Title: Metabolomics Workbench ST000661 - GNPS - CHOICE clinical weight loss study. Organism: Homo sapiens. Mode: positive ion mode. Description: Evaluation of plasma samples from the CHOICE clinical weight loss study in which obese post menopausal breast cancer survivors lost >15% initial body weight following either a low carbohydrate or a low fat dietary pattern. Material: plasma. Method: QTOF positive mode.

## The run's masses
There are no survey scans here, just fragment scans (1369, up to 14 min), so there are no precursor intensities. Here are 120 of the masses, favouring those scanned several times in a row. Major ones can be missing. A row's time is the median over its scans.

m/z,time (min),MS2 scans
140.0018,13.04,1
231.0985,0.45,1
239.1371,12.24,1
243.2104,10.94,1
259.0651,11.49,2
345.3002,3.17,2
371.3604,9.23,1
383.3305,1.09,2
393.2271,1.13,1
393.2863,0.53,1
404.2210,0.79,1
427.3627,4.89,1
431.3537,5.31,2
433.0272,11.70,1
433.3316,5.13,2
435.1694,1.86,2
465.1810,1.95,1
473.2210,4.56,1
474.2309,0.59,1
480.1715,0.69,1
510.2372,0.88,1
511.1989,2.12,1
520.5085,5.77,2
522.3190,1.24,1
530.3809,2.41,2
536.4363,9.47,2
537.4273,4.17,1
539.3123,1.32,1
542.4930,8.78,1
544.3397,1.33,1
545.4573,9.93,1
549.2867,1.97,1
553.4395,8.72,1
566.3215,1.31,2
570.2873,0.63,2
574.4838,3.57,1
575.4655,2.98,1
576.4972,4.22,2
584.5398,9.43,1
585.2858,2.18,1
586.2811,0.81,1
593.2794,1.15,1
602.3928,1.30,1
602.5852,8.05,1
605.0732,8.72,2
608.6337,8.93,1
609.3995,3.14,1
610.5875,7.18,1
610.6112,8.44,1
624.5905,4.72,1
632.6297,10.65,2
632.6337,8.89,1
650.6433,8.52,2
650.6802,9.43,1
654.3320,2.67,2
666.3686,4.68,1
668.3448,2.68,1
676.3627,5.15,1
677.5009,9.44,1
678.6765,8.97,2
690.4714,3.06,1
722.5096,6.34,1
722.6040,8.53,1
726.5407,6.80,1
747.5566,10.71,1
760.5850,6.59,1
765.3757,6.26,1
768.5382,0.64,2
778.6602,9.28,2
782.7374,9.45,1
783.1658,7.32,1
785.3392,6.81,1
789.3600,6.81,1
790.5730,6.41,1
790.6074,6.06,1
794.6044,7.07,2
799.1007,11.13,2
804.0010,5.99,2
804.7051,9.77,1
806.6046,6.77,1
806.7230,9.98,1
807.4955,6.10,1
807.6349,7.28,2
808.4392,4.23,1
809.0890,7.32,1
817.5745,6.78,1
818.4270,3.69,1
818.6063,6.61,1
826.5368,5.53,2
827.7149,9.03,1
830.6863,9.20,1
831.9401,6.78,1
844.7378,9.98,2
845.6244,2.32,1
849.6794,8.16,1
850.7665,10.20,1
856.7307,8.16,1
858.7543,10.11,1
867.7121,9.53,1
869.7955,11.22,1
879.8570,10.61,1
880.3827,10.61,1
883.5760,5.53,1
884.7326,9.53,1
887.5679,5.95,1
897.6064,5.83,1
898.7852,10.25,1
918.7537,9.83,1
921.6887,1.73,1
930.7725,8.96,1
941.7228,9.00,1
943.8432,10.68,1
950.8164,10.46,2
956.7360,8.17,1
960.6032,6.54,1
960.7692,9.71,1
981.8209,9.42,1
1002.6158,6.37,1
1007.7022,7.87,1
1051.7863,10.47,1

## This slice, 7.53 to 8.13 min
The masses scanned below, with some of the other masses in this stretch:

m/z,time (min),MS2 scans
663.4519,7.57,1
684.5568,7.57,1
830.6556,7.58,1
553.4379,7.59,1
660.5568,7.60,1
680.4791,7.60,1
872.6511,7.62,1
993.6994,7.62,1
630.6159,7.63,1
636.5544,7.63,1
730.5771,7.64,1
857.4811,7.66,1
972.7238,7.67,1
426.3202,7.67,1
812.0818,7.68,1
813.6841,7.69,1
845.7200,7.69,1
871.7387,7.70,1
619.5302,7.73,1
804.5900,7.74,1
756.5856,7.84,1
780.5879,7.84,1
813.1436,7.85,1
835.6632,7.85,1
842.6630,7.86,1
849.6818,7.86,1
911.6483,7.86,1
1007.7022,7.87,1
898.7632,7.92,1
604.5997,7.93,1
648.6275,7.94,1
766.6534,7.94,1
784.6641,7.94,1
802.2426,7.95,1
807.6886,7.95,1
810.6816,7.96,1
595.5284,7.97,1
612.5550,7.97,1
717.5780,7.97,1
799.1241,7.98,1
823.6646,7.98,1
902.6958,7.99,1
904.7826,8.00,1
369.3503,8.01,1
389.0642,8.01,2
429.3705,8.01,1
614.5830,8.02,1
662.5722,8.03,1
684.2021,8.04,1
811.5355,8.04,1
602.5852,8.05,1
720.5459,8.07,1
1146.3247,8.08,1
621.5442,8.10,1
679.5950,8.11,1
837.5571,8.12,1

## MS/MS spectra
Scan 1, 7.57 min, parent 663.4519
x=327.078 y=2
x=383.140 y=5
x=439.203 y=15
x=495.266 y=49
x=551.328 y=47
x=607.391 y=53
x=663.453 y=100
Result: [M+H]+, C42H63O4P, CC(C)(C)c1ccc(OP(=O)(Oc2ccc(C(C)(C)C)cc2C(C)(C)C)Oc2ccc(C(C)(C)C)cc2C(C)(C)C)c(C(C)(C)C)c1, Tris(2,4-di-tert-butylphenyl)phosphate [level 2].
Peaks:
- m/z 663.453 C42H64O4P+ precursor
- m/z 607.391 C38H56O4P+ (C4H8 lost)
- m/z 551.328 C34H48O4P+
- m/z 495.266 C30H40O4P+
- m/z 439.203 C26H32O4P+
- m/z 383.140 C22H24O4P+

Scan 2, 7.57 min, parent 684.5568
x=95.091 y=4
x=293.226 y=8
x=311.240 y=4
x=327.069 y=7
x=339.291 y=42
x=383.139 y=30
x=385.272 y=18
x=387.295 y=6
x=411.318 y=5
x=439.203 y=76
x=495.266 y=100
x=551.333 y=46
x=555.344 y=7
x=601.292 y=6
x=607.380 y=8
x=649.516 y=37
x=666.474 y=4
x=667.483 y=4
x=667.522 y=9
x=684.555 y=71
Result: [M+NH4]+ of DG 18:1_22:6, C43H70O5 (rule-based lipid annotation).
Peaks:
- m/z 684.555 C43H74NO5+ precursor
- m/z 649.516 C43H69O4+ (H2O + NH3 lost)
- m/z 385.272 C25H37O3+
- m/z 339.291 C21H39O3+
- m/z 293.226 C22H29+

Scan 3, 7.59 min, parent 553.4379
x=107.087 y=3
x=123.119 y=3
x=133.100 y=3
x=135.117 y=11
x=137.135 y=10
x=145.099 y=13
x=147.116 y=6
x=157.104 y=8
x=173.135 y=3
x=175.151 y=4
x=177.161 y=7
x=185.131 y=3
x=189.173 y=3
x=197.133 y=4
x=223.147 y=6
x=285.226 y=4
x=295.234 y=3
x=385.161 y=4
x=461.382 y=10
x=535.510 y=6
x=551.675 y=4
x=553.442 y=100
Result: Low-mass fragments fit 135.117 C10H15+. No formula scored well. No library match.

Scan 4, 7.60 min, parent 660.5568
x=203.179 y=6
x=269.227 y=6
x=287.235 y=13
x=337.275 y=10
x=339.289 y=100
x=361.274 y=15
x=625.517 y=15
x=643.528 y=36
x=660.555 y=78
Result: The fragments point to diacylglycerol: DG 18:1_20:4, C41H70O5, [M+NH4]+.
Peaks:
- m/z 660.555 C41H74NO5+ precursor
- m/z 643.528 C41H71O5+ (NH3 lost)
- m/z 625.517 C41H69O4+ (H2O + NH3 lost)
- m/z 361.274 C23H37O3+
- m/z 339.289 C21H39O3+
- m/z 337.275 C21H37O3+
- m/z 269.227 C20H29+
- m/z 203.179 C15H23+

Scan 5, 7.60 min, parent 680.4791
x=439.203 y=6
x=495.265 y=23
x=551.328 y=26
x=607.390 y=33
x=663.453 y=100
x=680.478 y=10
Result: Comes out with scan 1, and together they fit one molecule, C42H63O4P, as [M+H]+ there and [M+NH4]+ here. [M+NH4]+ of C42H63O4P, probably Tris(2,4-di-tert-butylphenyl)phosphate, CC(C)(C)c1ccc(OP(=O)(Oc2ccc(C(C)(C)C)cc2C(C)(C)C)Oc2ccc(C(C)(C)C)cc2C(C)(C)C)c(C(C)(C)C)c1. (p = 0.73). Likely class: Organic phosphoric acids and derivatives.
Peaks:
- m/z 680.478 C42H67NO4P+ precursor
- m/z 663.453 C42H64O4P+ (NH3 lost)
- m/z 607.390 C38H56O4P+ (C4H11N lost)
- m/z 551.328 C34H48O4P+
- m/z 495.265 C30H40O4P+
- m/z 439.203 C26H32O4P+
Possible structures for C42H63O4P [M+NH4]+ (probability):
- 0.73 Tris(2,4-di-tert-butylphenyl)phosphate, CC(C)(C)c1ccc(OP(=O)(Oc2ccc(C(C)(C)C)cc2C(C)(C)C)Oc2ccc(C(C)(C)C)cc2C(C)(C)C)c(C(C)(C)C)c1
- 0.04 tris(3,5-ditert-butylphenyl) phosphate, CC(C)(C)c1cc(OP(=O)(Oc2cc(C(C)(C)C)cc(C(C)(C)C)c2)Oc2cc(C(C)(C)C)cc(C(C)(C)C)c2)cc(C(C)(C)C)c1
- 0.23 other

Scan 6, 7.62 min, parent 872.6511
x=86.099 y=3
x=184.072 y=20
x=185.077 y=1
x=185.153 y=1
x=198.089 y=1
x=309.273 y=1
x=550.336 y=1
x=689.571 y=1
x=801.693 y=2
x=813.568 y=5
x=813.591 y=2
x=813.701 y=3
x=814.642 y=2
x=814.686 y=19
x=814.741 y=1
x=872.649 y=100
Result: Best ion formula, uncertain: C50H92NNaO7P+. A better scan would help confirm this.

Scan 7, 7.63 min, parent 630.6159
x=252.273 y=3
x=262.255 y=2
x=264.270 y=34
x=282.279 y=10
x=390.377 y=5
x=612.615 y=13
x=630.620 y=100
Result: Ion formula C42H80NO2+; adduct and structure open. (p = 1.00). Likely class: Sphingolipids.
Peaks:
- m/z 630.620 C42H80NO2+ precursor
- m/z 282.279 C18H36NO+
- m/z 264.270 C18H34N+

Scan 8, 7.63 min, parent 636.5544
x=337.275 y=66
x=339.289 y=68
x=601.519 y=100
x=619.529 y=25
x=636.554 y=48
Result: Level 3: DG 18:1_18:2 | C39H70O5 | [M+NH4]+.
Peaks:
- m/z 636.554 C39H74NO5+ precursor
- m/z 619.529 C39H71O5+ (NH3 lost)
- m/z 601.519 C39H69O4+ (H2O + NH3 lost)
- m/z 339.289 C21H39O3+
- m/z 337.275 C21H37O3+

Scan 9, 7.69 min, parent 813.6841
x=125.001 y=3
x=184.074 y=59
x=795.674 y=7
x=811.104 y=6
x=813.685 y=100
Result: sphingomyelin; SM 42:2;O2; C47H93N2O6P; [M+H]+.
Peaks:
- m/z 813.685 C47H94N2O6P+ precursor
- m/z 795.674 C47H92N2O5P+ (H2O lost)
- m/z 184.074 C5H15NO4P+
- m/z 125.001 C2H6O4P+

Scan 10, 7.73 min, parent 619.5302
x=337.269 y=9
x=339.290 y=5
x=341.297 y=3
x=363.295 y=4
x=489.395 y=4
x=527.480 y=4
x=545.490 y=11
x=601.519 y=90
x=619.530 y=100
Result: Likely formula C39H70O5 ([M+H]+, ion C39H71O5+). (p = 0.96). Likely class: Glycerolipids.
Peaks:
- m/z 619.530 C39H71O5+ precursor
- m/z 601.519 C39H69O4+ (H2O lost)
- m/z 545.490 C36H65O3+ (C3H6O2 lost)
- m/z 489.395 C31H53O4+
- m/z 339.290 C21H39O3+

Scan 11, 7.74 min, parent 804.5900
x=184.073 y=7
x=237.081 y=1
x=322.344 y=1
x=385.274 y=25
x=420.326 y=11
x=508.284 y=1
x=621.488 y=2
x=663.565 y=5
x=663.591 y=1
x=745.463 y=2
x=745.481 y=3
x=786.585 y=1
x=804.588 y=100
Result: Ion formula C47H83NO7P+; adduct and structure open. (p = 0.95).
Peaks:
- m/z 804.588 C47H83NO7P+ precursor
- m/z 786.585 C47H81NO6P+ (H2O lost)
- m/z 508.284 C27H43NO6P+
- m/z 385.274 C25H37O3+
- m/z 184.073 C5H15NO4P+

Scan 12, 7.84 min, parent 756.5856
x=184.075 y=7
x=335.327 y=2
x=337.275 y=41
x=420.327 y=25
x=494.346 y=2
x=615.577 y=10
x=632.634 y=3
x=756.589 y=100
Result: Ion formula C43H83NO7P+; adduct and structure open. (p = 1.00). Likely class: Glycerophospholipids.
Peaks:
- m/z 756.589 C43H83NO7P+ precursor
- m/z 632.634 C42H82NO2+
- m/z 420.327 C22H47NO4P+
- m/z 337.275 C21H37O3+

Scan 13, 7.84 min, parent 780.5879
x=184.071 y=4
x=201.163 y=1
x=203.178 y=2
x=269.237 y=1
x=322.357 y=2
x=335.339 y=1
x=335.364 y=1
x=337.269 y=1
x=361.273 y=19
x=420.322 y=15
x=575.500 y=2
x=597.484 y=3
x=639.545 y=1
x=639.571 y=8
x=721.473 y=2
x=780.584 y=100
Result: Losses from the precursor: C2H8NO4P to 639.571. No formula scored well. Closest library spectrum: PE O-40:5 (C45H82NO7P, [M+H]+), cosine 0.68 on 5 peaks; too weak to name it.

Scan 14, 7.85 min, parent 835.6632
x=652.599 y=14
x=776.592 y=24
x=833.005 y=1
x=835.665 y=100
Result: [M+Na]+ of SM 42:2;O2, C47H93N2O6P. (p = 0.99).
Peaks:
- m/z 835.665 C47H93N2NaO6P+ precursor
- m/z 776.592 C44H84NNaO6P+ (C3H9N lost)

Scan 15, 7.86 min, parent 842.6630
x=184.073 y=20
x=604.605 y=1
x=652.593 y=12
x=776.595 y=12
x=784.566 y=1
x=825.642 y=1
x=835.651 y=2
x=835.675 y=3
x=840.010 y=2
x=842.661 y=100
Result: Fragments are those of a phosphatidylcholine. Mass fits PC 40:2, C48H92NO8P, as [M+H]+.
Peaks:
- m/z 842.661 C48H93NO8P+ precursor
- m/z 776.595 C46H83NO6P+
- m/z 604.605 C40H78NO2+
- m/z 184.073 C5H15NO4P+

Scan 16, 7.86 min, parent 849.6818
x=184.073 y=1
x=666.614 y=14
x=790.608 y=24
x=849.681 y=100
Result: [M+Na]+ of SM 43:2;O2, C48H95N2O6P. (p = 0.99).
Peaks:
- m/z 849.681 C48H95N2NaO6P+ precursor
- m/z 790.608 C45H86NNaO6P+ (C3H9N lost)

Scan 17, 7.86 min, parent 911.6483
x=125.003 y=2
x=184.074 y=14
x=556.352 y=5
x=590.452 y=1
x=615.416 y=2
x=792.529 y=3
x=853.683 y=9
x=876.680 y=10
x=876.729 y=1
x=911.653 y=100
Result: Likely formula C50H88NO10P ([M+NH4]+, ion C50H92N2O10P+). (p = 0.72).
Peaks:
- m/z 911.653 C50H92N2O10P+ precursor
- m/z 792.529 C45H77O9P+•
- m/z 615.416 C32H60N2O7P+
- m/z 590.452 C32H65NO6P+
- m/z 556.352 C30H53O7P+•
- m/z 184.074 C5H15NO4P+
Possible structures for C50H88NO10P [M+NH4]+ (probability):
- 0.09 CCCCCCCCC=CCCCCCCCCCCCC(=O)OC(COC(=O)CCCC=CCC1C=CC(=O)C1C=CC(O)CCCCC)COP(=O)([O-])OCC[N+](C)(C)C
- 0.05 CCCCCCCCC=CCCCCCCCCCCCC(=O)OCC(COP(=O)([O-])OCC[N+](C)(C)C)OC(=O)CCCC=CCC1C=CC(=O)C1C=CC(O)CCCCC
- 0.04 CCC=CCC(O)C=CC=CCCCCCCCC(=O)OC(COC(=O)CCCCCCCCCCCCc1oc(CCCCC)c(C)c1C)COP(=O)([O-])OCC[N+](C)(C)C
- 0.82 other

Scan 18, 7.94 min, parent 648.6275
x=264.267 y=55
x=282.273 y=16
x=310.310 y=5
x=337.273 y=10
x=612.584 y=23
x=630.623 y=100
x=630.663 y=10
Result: Best ion formula, uncertain: C42H82NO3+. A better scan would help confirm this.

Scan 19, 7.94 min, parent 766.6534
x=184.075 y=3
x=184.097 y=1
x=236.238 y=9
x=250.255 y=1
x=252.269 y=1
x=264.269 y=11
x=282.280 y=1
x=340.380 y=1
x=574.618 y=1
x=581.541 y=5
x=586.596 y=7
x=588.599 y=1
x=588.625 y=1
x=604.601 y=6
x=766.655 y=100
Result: Likely formula C46H89NO8 ([M+H-H2O]+, ion C46H88NO7+). (p = 0.93).
Peaks:
- m/z 766.655 C46H88NO7+ precursor
- m/z 604.601 C40H78NO2+
- m/z 282.280 C18H36NO+
- m/z 264.269 C18H34N+
- m/z 252.269 C17H34N+
- m/z 236.238 C16H30N+
- m/z 184.097 C9H14NO3+
- m/z 184.075 C12H10NO+

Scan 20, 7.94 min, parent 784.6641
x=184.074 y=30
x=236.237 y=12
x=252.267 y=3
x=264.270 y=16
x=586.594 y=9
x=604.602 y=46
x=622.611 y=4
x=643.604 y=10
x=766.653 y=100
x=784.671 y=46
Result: Comes out with scan 19, and together they fit one molecule, C46H89NO8, as [M+H-H2O]+ there and [M+H]+ here. That would make the ion C46H90NO8+.
Peaks:
- m/z 784.671 C46H90NO8+ precursor
- m/z 766.653 C46H88NO7+ (H2O lost)
- m/z 643.604 C43H79O3+
- m/z 622.611 C40H80NO3+
- m/z 604.602 C40H78NO2+
- m/z 586.594 C40H76NO+
- m/z 264.270 C18H34N+
- m/z 236.237 C16H30N+

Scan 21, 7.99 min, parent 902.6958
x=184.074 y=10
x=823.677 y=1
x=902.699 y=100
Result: A weak lead: PC O-46:7, C54H96NO7P, [M+H]+. A better scan would help confirm this. (p = 0.61).
Peaks:
- m/z 902.699 C54H97NO7P+ precursor
- m/z 823.677 C53H92O4P+ (CH5NO3 lost)
- m/z 184.074 C5H15NO4P+

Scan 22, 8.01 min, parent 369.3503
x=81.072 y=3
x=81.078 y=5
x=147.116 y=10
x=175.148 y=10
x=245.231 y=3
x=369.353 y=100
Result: [M+H-H2O]+ of C27H46O; a weak lead is Cholesterol, CC(C)CCCC(C)C1CCC2C3CC=C4CC(O)CCC4(C)C3CCC12C or something close to it. A better scan would help confirm this. (p = 0.54).
Peaks:
- m/z 369.353 C27H45+ precursor
- m/z 175.148 C13H19+
- m/z 147.116 C11H15+
Possible structures (probability):
- 0.19 Cholesterol, CC(C)CCCC(C)C1CCC2C3CC=C4CC(O)CCC4(C)C3CCC12C as [M+H-H2O]+
- 0.10 CC(C)=CCCC(C)C1CCC2C3CC=C4CCCCC4(C)C3CCC12C as [M+H]+
- 0.08 Cholesta-3,5-diene, CC(C)CCCC(C)C1CCC2C3CC=C4C=CCCC4(C)C3CCC12C as [M+H]+
- 0.63 other

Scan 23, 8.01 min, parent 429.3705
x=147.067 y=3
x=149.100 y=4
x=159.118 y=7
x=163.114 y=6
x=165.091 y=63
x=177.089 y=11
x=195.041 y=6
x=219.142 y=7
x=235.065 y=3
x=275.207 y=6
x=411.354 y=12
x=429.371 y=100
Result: Likely formula C29H48O2 ([M+H]+, ion C29H49O2+). A better scan would help confirm this. (p = 0.76).
Peaks:
- m/z 429.371 C29H49O2+ precursor
- m/z 165.091 C10H13O2+
- m/z 159.118 C12H15+
Possible structures for C29H48O2 [M+H]+ (probability):
- 0.20 Cc1c(C)c2c(c(C)c1O)CCC(C)(C=CCC(C)CCCC(C)CCCC(C)C)O2
- 0.03 C=C(C)C(CCC(C)CCCC(C)C)CCC1(C)CCc2c(C)c(O)c(C)c(C)c2O1
- 0.77 other

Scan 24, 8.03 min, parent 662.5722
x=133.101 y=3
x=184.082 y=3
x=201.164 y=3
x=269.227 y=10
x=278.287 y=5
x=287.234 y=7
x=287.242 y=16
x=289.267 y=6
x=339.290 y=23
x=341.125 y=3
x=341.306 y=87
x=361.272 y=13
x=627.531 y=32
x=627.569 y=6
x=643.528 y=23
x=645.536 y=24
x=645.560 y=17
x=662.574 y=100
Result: Best ion formula, uncertain: C41H76NO5+. This ion alone may not settle the call.

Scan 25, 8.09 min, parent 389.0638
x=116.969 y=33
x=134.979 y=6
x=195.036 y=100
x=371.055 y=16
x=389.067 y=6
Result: Possibly a dimer of the ion at 195.036. Losses from the precursor: H2O to 371.055. No formula scored well. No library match.

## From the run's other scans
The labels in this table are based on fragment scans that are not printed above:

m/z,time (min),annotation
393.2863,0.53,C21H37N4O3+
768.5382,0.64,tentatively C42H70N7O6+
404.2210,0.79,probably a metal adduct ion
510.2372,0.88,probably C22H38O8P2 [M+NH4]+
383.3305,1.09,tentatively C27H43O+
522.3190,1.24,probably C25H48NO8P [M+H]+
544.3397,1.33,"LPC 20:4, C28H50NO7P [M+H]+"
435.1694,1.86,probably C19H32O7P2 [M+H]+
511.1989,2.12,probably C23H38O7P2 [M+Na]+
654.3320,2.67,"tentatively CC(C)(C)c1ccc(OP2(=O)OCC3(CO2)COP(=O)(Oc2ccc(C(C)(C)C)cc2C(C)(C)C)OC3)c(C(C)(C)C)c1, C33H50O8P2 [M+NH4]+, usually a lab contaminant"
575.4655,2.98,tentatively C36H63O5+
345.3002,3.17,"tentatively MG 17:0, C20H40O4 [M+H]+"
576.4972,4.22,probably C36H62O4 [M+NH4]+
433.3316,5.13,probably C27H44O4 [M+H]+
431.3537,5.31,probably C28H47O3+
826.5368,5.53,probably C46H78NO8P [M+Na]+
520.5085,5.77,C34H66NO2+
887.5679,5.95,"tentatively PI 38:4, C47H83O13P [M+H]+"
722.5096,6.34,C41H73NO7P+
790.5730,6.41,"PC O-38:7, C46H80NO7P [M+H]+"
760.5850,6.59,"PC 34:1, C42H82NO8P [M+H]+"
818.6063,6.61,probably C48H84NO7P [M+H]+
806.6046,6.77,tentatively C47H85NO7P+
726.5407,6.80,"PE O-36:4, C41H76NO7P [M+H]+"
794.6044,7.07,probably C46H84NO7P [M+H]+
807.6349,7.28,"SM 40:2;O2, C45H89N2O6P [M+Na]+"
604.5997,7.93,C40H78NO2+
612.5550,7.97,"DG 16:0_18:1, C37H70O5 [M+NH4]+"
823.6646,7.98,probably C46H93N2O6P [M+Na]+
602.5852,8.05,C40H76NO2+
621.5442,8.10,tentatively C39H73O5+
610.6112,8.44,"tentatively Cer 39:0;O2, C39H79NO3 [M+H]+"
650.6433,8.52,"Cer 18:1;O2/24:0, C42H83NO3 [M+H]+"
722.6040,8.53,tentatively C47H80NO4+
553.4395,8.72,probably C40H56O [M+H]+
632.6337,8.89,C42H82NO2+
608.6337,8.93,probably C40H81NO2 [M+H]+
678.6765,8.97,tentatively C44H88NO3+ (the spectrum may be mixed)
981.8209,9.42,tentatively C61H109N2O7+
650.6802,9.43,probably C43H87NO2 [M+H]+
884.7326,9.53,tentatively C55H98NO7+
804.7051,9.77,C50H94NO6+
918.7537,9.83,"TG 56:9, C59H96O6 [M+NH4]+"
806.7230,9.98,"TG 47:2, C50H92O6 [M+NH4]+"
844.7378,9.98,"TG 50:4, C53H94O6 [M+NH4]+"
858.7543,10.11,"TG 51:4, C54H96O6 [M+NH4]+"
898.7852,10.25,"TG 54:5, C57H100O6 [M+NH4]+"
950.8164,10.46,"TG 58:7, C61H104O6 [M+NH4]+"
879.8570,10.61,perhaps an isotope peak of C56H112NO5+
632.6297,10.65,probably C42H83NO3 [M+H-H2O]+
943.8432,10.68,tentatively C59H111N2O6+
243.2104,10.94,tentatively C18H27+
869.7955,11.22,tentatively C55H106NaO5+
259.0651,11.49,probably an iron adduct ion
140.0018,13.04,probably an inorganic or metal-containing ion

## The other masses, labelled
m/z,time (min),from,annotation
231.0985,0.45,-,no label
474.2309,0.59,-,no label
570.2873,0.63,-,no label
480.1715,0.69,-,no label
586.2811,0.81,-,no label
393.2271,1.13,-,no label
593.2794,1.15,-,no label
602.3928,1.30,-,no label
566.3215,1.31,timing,probably [M+Na]+ of the molecule that gives 544.3397 (LPC 20:4)
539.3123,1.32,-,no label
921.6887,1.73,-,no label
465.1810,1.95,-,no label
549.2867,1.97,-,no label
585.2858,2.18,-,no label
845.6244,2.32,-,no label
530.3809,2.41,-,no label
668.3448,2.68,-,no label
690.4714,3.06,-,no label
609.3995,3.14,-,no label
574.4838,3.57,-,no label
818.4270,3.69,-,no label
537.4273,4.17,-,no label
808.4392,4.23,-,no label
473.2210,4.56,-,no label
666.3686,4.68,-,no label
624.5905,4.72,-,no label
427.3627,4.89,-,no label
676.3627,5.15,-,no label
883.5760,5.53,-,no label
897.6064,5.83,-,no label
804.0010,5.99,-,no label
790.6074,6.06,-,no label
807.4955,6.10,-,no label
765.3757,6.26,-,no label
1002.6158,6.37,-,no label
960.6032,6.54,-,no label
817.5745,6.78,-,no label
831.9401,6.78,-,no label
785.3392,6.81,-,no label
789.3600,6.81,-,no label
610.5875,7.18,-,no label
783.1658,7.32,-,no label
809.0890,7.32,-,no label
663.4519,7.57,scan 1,"putatively Tris(2,4-di-tert-butylphenyl)phosphate, C42H63O4P [M+H]+, usually a lab contaminant"
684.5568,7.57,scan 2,"DG 18:1_22:6, C43H70O5 [M+NH4]+"
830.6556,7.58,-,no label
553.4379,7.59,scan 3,no label
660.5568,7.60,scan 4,"DG 18:1_20:4, C41H70O5 [M+NH4]+"
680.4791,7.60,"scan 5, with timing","probably [M+NH4]+ of the molecule that gives 663.4519 (putatively Tris(2,4-di-tert-butylphenyl)phosphate), usually a lab contaminant"
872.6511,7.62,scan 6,tentatively C50H92NNaO7P+
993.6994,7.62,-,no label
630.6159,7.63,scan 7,C42H80NO2+
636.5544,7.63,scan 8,"DG 18:1_18:2, C39H70O5 [M+NH4]+"
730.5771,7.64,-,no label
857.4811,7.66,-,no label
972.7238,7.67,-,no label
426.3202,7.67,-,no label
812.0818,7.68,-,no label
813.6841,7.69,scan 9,"SM 42:2;O2, C47H93N2O6P [M+H]+"
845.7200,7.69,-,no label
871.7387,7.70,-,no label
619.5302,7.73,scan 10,probably C39H70O5 [M+H]+
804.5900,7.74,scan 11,C47H83NO7P+
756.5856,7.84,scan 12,C43H83NO7P+
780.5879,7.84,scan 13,no label
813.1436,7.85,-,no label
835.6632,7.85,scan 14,"SM 42:2;O2, C47H93N2O6P [M+Na]+"
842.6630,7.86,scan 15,"PC 40:2, C48H92NO8P [M+H]+"
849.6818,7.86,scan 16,"SM 43:2;O2, C48H95N2O6P [M+Na]+"
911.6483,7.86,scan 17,probably C50H88NO10P [M+NH4]+
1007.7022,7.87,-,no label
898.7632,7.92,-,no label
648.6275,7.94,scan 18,tentatively C42H82NO3+
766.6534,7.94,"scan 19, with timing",probably [M+H-H2O]+ of the molecule that gives 784.6641 (C46H89NO8)
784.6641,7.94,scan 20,probably C46H89NO8 [M+H]+
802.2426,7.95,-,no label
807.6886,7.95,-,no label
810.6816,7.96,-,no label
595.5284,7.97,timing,probably [M+H]+ of the molecule that gives 612.5550 (DG 16:0_18:1)
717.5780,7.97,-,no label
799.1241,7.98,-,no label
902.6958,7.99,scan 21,"tentatively PC O-46:7, C54H96NO7P [M+H]+"
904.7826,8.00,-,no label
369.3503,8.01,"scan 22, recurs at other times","tentatively Cholesterol or an isomer, C27H46O [M+H-H2O]+ (perhaps background, or a peak's tail)"
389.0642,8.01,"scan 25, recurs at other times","no label (perhaps background, or a peak's tail)"
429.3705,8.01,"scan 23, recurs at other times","probably C29H48O2 [M+H]+ (perhaps background, or a peak's tail)"
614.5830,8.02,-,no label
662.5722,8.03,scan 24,tentatively C41H76NO5+
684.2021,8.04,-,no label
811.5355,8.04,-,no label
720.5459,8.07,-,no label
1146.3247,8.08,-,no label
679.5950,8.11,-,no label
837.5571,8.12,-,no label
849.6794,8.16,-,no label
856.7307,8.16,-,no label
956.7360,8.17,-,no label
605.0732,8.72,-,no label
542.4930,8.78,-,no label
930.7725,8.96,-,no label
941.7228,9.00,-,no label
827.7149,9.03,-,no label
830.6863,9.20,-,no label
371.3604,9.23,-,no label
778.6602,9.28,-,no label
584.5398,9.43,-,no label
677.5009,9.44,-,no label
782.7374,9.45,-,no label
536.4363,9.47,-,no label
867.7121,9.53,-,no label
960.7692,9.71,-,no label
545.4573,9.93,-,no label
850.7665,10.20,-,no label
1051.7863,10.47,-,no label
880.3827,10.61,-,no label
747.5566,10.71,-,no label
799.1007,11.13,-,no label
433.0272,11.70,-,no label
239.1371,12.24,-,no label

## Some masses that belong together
- At 1.33 min, 2 masses probably come from one molecule, LPC 20:4 (C28H50NO7P): 544.3397 [M+H]+ and 566.3215 [M+Na]+.
- At 7.57 min, 2 masses probably come from one molecule, putatively Tris(2,4-di-tert-butylphenyl)phosphate (C42H63O4P), usually a lab contaminant: 663.4519 [M+H]+ and 680.4791 [M+NH4]+.
- At 7.94 min, 2 masses probably come from one molecule, C46H89NO8: 784.6641 [M+H]+ and 766.6534 [M+H-H2O]+.
- At 7.97 min, 2 masses probably come from one molecule, DG 16:0_18:1 (C37H70O5): 612.5550 [M+NH4]+ and 595.5284 [M+H]+.